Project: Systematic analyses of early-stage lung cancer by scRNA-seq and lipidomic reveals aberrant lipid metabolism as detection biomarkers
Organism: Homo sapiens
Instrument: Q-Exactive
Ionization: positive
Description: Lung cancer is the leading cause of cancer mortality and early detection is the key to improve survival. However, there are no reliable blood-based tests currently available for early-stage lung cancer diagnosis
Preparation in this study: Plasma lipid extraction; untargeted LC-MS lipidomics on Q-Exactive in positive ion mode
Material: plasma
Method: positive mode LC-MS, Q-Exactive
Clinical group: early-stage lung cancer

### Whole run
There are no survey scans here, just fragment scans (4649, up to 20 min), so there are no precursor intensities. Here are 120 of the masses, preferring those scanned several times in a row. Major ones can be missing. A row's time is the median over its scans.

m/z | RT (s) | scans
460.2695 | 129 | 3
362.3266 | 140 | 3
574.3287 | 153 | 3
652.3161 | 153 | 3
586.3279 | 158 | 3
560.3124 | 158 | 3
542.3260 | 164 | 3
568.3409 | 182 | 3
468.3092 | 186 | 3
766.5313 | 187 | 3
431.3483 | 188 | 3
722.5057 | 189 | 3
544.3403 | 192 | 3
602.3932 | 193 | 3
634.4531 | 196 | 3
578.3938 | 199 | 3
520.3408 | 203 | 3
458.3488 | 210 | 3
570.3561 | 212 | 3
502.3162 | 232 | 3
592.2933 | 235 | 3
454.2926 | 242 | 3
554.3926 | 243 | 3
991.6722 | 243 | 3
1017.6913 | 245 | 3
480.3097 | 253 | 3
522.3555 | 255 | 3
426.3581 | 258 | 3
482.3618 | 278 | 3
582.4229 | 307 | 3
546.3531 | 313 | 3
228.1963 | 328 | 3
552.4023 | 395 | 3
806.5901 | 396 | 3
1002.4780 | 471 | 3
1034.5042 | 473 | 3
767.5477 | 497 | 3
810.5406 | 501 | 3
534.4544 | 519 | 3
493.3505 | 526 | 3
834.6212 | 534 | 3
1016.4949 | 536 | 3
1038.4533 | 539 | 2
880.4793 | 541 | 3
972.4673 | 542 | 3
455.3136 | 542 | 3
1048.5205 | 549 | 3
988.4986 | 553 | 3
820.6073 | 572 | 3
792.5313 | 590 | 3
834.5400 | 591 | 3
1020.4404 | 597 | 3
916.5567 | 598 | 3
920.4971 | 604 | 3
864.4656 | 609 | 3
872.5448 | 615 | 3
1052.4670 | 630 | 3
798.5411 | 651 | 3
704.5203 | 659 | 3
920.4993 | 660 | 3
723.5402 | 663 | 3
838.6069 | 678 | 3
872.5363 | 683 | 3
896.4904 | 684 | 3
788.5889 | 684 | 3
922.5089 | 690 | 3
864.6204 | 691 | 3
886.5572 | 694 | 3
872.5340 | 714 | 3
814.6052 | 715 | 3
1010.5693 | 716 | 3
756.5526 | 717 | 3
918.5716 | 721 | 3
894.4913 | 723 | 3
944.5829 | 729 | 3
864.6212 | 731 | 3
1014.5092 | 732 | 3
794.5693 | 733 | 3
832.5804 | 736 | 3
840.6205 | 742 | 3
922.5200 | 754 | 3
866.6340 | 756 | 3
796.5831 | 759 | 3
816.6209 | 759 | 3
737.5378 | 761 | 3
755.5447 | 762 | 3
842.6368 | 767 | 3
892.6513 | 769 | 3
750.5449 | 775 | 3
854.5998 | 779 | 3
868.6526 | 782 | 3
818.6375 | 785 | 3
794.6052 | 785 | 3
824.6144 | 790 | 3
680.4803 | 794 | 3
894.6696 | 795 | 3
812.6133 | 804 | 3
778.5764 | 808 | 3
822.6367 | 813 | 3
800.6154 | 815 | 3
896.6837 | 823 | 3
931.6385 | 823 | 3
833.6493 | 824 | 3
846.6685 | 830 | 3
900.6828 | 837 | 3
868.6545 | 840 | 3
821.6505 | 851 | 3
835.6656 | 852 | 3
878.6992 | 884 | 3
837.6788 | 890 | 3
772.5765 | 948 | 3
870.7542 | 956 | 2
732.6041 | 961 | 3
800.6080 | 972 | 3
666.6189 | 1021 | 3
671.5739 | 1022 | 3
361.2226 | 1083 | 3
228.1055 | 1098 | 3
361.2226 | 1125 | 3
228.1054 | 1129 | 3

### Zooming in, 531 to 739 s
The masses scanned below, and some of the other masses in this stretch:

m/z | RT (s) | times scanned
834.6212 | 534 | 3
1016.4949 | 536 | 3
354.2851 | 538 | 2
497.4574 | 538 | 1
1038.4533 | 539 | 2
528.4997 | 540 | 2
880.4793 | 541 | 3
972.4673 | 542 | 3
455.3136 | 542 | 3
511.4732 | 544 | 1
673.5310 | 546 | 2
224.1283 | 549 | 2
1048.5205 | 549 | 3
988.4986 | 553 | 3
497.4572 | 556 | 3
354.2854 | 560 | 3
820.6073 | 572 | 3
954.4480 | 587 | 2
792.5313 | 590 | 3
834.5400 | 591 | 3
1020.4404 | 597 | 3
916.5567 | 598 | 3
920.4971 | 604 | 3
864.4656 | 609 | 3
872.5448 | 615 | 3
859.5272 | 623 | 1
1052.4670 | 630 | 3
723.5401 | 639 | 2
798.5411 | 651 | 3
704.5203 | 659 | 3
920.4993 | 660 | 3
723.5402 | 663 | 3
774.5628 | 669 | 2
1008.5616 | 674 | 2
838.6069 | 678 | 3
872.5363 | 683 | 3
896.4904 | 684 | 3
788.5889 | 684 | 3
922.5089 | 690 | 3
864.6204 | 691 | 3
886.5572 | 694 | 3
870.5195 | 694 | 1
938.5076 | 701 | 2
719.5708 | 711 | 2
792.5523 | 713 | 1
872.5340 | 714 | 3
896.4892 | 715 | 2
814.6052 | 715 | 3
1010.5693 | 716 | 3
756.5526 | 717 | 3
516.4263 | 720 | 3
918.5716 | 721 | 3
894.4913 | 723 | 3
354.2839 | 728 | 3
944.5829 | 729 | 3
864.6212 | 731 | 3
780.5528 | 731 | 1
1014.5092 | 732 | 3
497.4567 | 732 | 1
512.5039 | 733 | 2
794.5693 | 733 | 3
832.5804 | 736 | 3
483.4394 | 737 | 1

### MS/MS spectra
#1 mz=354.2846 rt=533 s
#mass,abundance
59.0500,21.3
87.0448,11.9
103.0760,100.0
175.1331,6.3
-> C17H40NO6+; most likely C17H36O6 as [M+NH4]+. No structure assigned. Likely class: Organooxygen compounds.
Fragment ions: m/z 175.1331 C9H19O3+; m/z 103.0760 C5H11O2+; m/z 87.0448 C4H7O2+; m/z 59.0500 C3H7O+
Chance of each structure for C17H36O6 [M+NH4]+: CCCCOCCOCCOCOCCOCCOCCCC: 42%; not listed: 58%

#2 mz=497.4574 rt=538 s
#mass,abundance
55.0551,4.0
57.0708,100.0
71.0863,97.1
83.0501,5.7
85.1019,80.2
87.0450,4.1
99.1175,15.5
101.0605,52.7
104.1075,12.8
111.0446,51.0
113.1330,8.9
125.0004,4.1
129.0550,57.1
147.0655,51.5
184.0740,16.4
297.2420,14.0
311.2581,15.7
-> The ion is C31H61O4+. Likely class: Fatty Acyls.
Fragment ions: m/z 311.2581 C19H35O3+; m/z 297.2420 C18H33O3+; m/z 147.0655 C6H11O4+; m/z 129.0550 C6H9O3+; m/z 113.1330 C8H17+; m/z 111.0446 C6H7O2+; m/z 101.0605 C5H9O2+; m/z 99.1175 C7H15+; m/z 87.0450 C4H7O2+; m/z 85.1019 C6H13+; m/z 83.0501 C5H7O+; m/z 71.0863 C5H11+; m/z 57.0708 C4H9+; m/z 55.0551 C4H7+

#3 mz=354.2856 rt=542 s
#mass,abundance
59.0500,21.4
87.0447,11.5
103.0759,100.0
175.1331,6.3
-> C17H40NO6+; most likely C17H36O6 as [M+NH4]+. No structure assigned. Likely class: Organooxygen compounds.
Fragment ions: m/z 175.1331 C9H19O3+; m/z 103.0759 C5H11O2+; m/z 87.0447 C4H7O2+; m/z 59.0500 C3H7O+
Chance of each structure for C17H36O6 [M+NH4]+: CCCCOCCOCCOCOCCOCCOCCCC: 42%; not listed: 58%

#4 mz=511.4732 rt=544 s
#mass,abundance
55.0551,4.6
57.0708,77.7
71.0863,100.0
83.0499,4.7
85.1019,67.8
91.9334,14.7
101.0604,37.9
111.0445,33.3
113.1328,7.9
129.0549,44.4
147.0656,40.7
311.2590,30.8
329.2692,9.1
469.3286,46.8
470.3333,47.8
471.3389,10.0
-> The ion is C32H63O4+. Likely class: Fatty Acyls.
Fragment ions: m/z 329.2692 C19H37O4+; m/z 311.2590 C19H35O3+; m/z 147.0656 C6H11O4+; m/z 129.0549 C6H9O3+; m/z 113.1328 C8H17+; m/z 111.0445 C6H7O2+; m/z 101.0604 C5H9O2+; m/z 85.1019 C6H13+; m/z 83.0499 C5H7O+; m/z 71.0863 C5H11+; m/z 57.0708 C4H9+; m/z 55.0551 C4H7+

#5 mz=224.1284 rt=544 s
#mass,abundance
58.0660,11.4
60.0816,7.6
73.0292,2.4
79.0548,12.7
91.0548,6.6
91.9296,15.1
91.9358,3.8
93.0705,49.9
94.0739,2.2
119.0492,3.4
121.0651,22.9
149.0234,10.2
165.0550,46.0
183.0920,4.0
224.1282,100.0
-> The ion is C12H18NO3+.
Fragment ions: m/z 224.1282 precursor; m/z 165.0550 C9H9O3+ (loss of C3H9N); m/z 121.0651 C8H9O+; m/z 119.0492 C8H7O+; m/z 93.0705 C7H9+; m/z 91.0548 C7H7+; m/z 79.0548 C6H7+; m/z 73.0292 C3H5O2+; m/z 60.0816 C3H10N+; m/z 58.0660 C3H8N+
Chance of each structure for C12H18NO3 [M]+: tyrosine betaine, C[N+](C)(C)C(Cc1ccc(O)cc1)C(=O)O: 10%; C[N+](C)(C)CC(OC(=O)O)c1ccccc1 (in silico): 5%; not listed: 85%

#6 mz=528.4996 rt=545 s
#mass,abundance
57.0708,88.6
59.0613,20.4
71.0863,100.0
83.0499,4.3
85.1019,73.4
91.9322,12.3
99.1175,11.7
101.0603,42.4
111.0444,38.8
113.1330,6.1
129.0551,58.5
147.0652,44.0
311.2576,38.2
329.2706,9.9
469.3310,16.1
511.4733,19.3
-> C32H66NO4+; most likely C32H62O4 as [M+NH4]+. No structure assigned. Likely class: Fatty Acyls.
Fragment ions: m/z 511.4733 C32H63O4+ (loss of NH3); m/z 329.2706 C19H37O4+; m/z 147.0652 C6H11O4+; m/z 129.0551 C6H9O3+; m/z 113.1330 C8H17+; m/z 111.0444 C6H7O2+; m/z 101.0603 C5H9O2+; m/z 99.1175 C7H15+; m/z 85.1019 C6H13+; m/z 83.0499 C5H7O+; m/z 71.0863 C5H11+; m/z 57.0708 C4H9+
Chance of each structure for C32H62O4 [M+NH4]+: bis(11-methyldodecyl) hexanedioate, CC(C)CCCCCCCCCCOC(=O)CCCCC(=O)OCCCCCCCCCCC(C)C: 23%; ditridecyl hexanedioate, CCCCCCCCCCCCCOC(=O)CCCCC(=O)OCCCCCCCCCCCCC: 6%; bis(3-butylnonyl) hexanedioate, CCCCCCC(CCCC)CCOC(=O)CCCCC(=O)OCCC(CCCC)CCCCCC: 5%; not listed: 66%

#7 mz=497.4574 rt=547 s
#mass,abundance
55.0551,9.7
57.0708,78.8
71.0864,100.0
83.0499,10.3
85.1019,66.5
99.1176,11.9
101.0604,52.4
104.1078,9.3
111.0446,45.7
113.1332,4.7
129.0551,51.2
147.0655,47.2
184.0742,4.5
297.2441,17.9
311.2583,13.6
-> The ion is C31H61O4+. Likely class: Fatty Acyls.
Fragment ions: m/z 311.2583 C19H35O3+; m/z 297.2441 C18H33O3+; m/z 147.0655 C6H11O4+; m/z 129.0551 C6H9O3+; m/z 113.1332 C8H17+; m/z 111.0446 C6H7O2+; m/z 101.0604 C5H9O2+; m/z 99.1176 C7H15+; m/z 85.1019 C6H13+; m/z 83.0499 C5H7O+; m/z 71.0864 C5H11+; m/z 57.0708 C4H9+; m/z 55.0551 C4H7+

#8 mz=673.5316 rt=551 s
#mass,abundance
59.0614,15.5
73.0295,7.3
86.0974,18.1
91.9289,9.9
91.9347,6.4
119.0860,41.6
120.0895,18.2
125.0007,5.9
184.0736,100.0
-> Level 3: SM 32:2;O2 | C37H73N2O6P | [M+H]+. Sum composition; the individual chains are not resolved.
Fragment ions: m/z 125.0007 C2H6O4P+; m/z 119.0860 C9H11+; m/z 86.0974 C5H12N+; m/z 73.0295 C3H5O2+; m/z 59.0614 C2H7N2+

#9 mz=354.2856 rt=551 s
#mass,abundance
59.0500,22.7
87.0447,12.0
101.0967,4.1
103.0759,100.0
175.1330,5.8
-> C17H40NO6+; most likely C17H36O6 as [M+NH4]+. No structure assigned. Likely class: Organooxygen compounds.
Fragment ions: m/z 175.1330 C9H19O3+; m/z 103.0759 C5H11O2+; m/z 101.0967 C6H13O+; m/z 87.0447 C4H7O2+; m/z 59.0500 C3H7O+
Chance of each structure for C17H36O6 [M+NH4]+: CCCCOCCOCCOCOCCOCCOCCCC: 42%; not listed: 58%

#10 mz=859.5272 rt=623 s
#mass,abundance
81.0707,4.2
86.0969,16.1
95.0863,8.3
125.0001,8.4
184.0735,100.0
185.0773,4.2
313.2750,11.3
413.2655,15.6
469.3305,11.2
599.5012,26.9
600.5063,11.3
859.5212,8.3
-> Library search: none. No formula scored well. By mass alone: 95.0863 C7H11+, 86.0969 C5H12N+.

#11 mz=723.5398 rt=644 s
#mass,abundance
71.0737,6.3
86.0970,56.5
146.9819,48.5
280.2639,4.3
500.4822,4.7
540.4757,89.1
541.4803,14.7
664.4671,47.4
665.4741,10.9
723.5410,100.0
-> [M+Na]+ of SM 34:2;O2, C39H77N2O6P.
Fragment ions: m/z 723.5410 precursor; m/z 664.4671 C36H68NNaO6P+ (loss of C3H9N); m/z 86.0970 C5H12N+

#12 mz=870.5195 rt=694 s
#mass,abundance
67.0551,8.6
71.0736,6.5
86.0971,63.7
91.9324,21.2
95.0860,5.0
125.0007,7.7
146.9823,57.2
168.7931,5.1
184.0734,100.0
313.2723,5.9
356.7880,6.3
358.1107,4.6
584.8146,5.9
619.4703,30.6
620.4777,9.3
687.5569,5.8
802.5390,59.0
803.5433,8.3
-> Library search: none. No formula scored well. By mass alone: 86.0971 C5H12N+, 67.0551 C5H7+.

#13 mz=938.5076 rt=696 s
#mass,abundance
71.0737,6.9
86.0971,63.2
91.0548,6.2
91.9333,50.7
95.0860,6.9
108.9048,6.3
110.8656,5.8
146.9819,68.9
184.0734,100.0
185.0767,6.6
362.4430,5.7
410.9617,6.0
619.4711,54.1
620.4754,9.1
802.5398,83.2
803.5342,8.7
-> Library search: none. No formula scored well. By mass alone: 95.0860 C7H11+, 91.0548 C7H7+, 86.0971 C5H12N+.

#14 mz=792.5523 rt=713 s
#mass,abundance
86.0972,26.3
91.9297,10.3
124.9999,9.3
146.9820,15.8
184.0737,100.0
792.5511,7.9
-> Ion formula probably C45H79NO8P+.
Fragment ions: m/z 792.5511 precursor; m/z 124.9999 C2H6O4P+; m/z 86.0972 C5H12N+

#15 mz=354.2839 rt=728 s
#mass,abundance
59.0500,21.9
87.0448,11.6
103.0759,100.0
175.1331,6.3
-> C17H40NO6+; most likely C17H36O6 as [M+NH4]+. No structure assigned. Likely class: Organooxygen compounds.
Fragment ions: m/z 175.1331 C9H19O3+; m/z 103.0759 C5H11O2+; m/z 87.0448 C4H7O2+; m/z 59.0500 C3H7O+
Chance of each structure for C17H36O6 [M+NH4]+: CCCCOCCOCCOCOCCOCCOCCCC: 42%; not listed: 58%

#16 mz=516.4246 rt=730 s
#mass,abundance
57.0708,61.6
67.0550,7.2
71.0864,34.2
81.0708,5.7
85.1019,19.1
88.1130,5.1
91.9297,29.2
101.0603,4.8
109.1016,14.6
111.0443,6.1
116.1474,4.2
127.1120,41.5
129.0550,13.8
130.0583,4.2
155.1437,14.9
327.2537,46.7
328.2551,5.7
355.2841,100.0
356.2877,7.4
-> The ion is C29H58NO6+. Likely class: Glycerolipids.
Fragment ions: m/z 355.2841 C21H39O4+; m/z 327.2537 C19H35O4+; m/z 155.1437 C10H19O+; m/z 129.0550 C6H9O3+; m/z 127.1120 C8H15O+; m/z 111.0443 C6H7O2+; m/z 109.1016 C8H13+; m/z 101.0603 C5H9O2+; m/z 85.1019 C6H13+; m/z 81.0708 C6H9+; m/z 71.0864 C5H11+; m/z 67.0550 C5H7+; m/z 57.0708 C4H9+

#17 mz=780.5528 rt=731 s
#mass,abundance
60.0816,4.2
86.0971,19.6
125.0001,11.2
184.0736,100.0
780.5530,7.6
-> Level 3: PC 36:5 | C44H78NO8P | [M+H]+. Sum composition; the individual chains are not resolved.
Fragment ions: m/z 780.5530 precursor; m/z 125.0001 C2H6O4P+; m/z 86.0971 C5H12N+; m/z 60.0816 C3H10N+

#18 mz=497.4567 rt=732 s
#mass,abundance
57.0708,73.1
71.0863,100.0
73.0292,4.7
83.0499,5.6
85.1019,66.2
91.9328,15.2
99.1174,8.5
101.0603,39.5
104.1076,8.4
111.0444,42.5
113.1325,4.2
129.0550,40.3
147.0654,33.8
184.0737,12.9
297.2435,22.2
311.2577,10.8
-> The ion is C31H61O4+. Likely class: Fatty Acyls.
Fragment ions: m/z 311.2577 C19H35O3+; m/z 297.2435 C18H33O3+; m/z 147.0654 C6H11O4+; m/z 129.0550 C6H9O3+; m/z 113.1325 C8H17+; m/z 111.0444 C6H7O2+; m/z 101.0603 C5H9O2+; m/z 99.1174 C7H15+; m/z 85.1019 C6H13+; m/z 83.0499 C5H7O+; m/z 73.0292 C3H5O2+; m/z 71.0863 C5H11+; m/z 57.0708 C4H9+

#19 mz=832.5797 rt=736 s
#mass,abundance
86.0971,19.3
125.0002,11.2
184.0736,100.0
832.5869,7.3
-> [M+H]+ of PC 40:7, C48H82NO8P.
Fragment ions: m/z 832.5869 precursor; m/z 125.0002 C2H6O4P+; m/z 86.0971 C5H12N+

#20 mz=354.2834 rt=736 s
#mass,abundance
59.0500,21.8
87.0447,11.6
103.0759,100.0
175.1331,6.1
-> C17H40NO6+; most likely C17H36O6 as [M+NH4]+. No structure assigned. Likely class: Organooxygen compounds.
Fragment ions: m/z 175.1331 C9H19O3+; m/z 103.0759 C5H11O2+; m/z 87.0447 C4H7O2+; m/z 59.0500 C3H7O+
Chance of each structure for C17H36O6 [M+NH4]+: CCCCOCCOCCOCOCCOCCOCCCC: 42%; not listed: 58%

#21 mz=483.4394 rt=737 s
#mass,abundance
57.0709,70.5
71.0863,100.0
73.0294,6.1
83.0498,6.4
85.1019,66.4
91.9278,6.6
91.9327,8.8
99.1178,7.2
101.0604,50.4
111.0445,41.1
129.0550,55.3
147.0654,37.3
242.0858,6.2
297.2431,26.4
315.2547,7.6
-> C30H59O4+; most likely C30H58O4 as [M+H]+. No structure assigned. Likely class: Fatty Acyls.
Fragment ions: m/z 315.2547 C18H35O4+; m/z 297.2431 C18H33O3+; m/z 147.0654 C6H11O4+; m/z 129.0550 C6H9O3+; m/z 111.0445 C6H7O2+; m/z 101.0604 C5H9O2+; m/z 99.1178 C7H15+; m/z 85.1019 C6H13+; m/z 83.0498 C5H7O+; m/z 73.0294 C3H5O2+; m/z 71.0863 C5H11+; m/z 57.0709 C4H9+
Chance of each structure for C30H58O4 [M+H]+: bis(10-methylundecyl) hexanedioate, CC(C)CCCCCCCCCOC(=O)CCCCC(=O)OCCCCCCCCCC(C)C: 24%; didodecyl hexanedioate, CCCCCCCCCCCCOC(=O)CCCCC(=O)OCCCCCCCCCCCC: 9%; bis(2-ethyldecyl) hexanedioate, CCCCCCCCC(CC)COC(=O)CCCCC(=O)OCC(CC)CCCCCCCC: 5%; bis(2-butyloctyl) hexanedioate, CCCCCCC(CCCC)COC(=O)CCCCC(=O)OCC(CCCC)CCCCCC: 4%; not listed: 58%

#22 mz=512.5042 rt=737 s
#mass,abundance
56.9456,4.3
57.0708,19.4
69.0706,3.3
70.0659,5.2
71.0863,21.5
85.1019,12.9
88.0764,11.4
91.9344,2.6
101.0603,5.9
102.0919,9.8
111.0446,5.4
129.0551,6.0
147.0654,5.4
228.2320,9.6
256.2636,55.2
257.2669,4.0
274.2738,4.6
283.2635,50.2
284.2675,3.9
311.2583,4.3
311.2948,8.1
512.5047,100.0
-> The ion is C32H66NO3+. Likely class: Fatty Acyls.
Fragment ions: m/z 512.5047 precursor; m/z 311.2948 C20H39O2+; m/z 283.2635 C18H35O2+; m/z 274.2738 C16H36NO2+; m/z 256.2636 C16H34NO+; m/z 228.2320 C14H30NO+; m/z 129.0551 C6H9O3+; m/z 111.0446 C6H7O2+; m/z 101.0603 C5H9O2+; m/z 85.1019 C6H13+; m/z 71.0863 C5H11+; m/z 69.0706 C5H9+; m/z 57.0708 C4H9+

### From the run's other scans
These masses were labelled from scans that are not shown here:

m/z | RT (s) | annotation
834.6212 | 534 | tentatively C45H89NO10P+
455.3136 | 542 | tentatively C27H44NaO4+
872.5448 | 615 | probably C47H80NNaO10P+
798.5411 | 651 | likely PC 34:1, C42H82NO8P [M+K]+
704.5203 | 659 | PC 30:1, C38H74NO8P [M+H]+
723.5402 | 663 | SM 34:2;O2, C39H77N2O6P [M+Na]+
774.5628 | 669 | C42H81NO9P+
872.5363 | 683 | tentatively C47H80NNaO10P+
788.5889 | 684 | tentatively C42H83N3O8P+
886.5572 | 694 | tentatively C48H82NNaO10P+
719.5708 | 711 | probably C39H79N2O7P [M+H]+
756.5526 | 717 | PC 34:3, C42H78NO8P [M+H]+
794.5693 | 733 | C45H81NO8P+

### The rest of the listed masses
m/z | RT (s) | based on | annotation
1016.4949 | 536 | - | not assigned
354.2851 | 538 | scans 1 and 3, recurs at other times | probably C17H36O6 [M+NH4]+ (perhaps background, or a peak's tail)
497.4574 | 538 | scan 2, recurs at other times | C31H61O4+ (perhaps background, or a peak's tail)
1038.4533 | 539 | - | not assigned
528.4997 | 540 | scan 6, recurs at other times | probably C32H62O4 [M+NH4]+ (perhaps background, or a peak's tail)
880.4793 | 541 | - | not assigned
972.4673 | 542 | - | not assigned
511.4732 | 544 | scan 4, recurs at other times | C32H63O4+ (perhaps background, or a peak's tail)
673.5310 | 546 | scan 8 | SM 32:2;O2, C37H73N2O6P [M+H]+
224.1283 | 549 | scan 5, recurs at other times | C12H18NO3+ (perhaps background, or a peak's tail)
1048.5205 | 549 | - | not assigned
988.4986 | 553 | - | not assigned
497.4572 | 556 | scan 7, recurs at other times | C31H61O4+ (perhaps background, or a peak's tail)
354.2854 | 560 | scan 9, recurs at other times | probably C17H36O6 [M+NH4]+ (perhaps background, or a peak's tail)
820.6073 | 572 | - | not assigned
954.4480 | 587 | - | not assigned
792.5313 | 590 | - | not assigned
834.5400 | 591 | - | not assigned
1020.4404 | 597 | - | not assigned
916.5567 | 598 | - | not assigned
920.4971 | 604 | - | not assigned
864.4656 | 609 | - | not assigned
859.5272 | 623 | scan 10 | not assigned
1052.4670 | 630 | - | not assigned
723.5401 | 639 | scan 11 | SM 34:2;O2, C39H77N2O6P [M+Na]+
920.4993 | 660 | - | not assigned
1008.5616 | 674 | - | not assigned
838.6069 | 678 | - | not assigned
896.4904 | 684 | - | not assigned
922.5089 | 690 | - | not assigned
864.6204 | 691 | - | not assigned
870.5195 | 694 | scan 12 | not assigned
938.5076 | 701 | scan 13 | not assigned
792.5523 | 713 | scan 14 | tentatively C45H79NO8P+
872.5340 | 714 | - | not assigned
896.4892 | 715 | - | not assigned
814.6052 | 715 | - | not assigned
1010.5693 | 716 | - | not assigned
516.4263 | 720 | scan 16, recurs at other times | C29H58NO6+ (perhaps background, or a peak's tail)
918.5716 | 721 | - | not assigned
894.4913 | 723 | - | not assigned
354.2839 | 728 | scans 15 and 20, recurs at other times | probably C17H36O6 [M+NH4]+ (perhaps background, or a peak's tail)
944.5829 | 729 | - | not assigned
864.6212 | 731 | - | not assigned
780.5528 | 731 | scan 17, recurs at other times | PC 36:5, C44H78NO8P [M+H]+ (perhaps background, or a peak's tail)
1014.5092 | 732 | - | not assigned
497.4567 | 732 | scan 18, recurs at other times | C31H61O4+ (perhaps background, or a peak's tail)
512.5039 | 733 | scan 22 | C32H66NO3+
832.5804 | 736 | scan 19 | PC 40:7, C48H82NO8P [M+H]+
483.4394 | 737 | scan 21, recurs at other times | probably C30H58O4 [M+H]+ (perhaps background, or a peak's tail)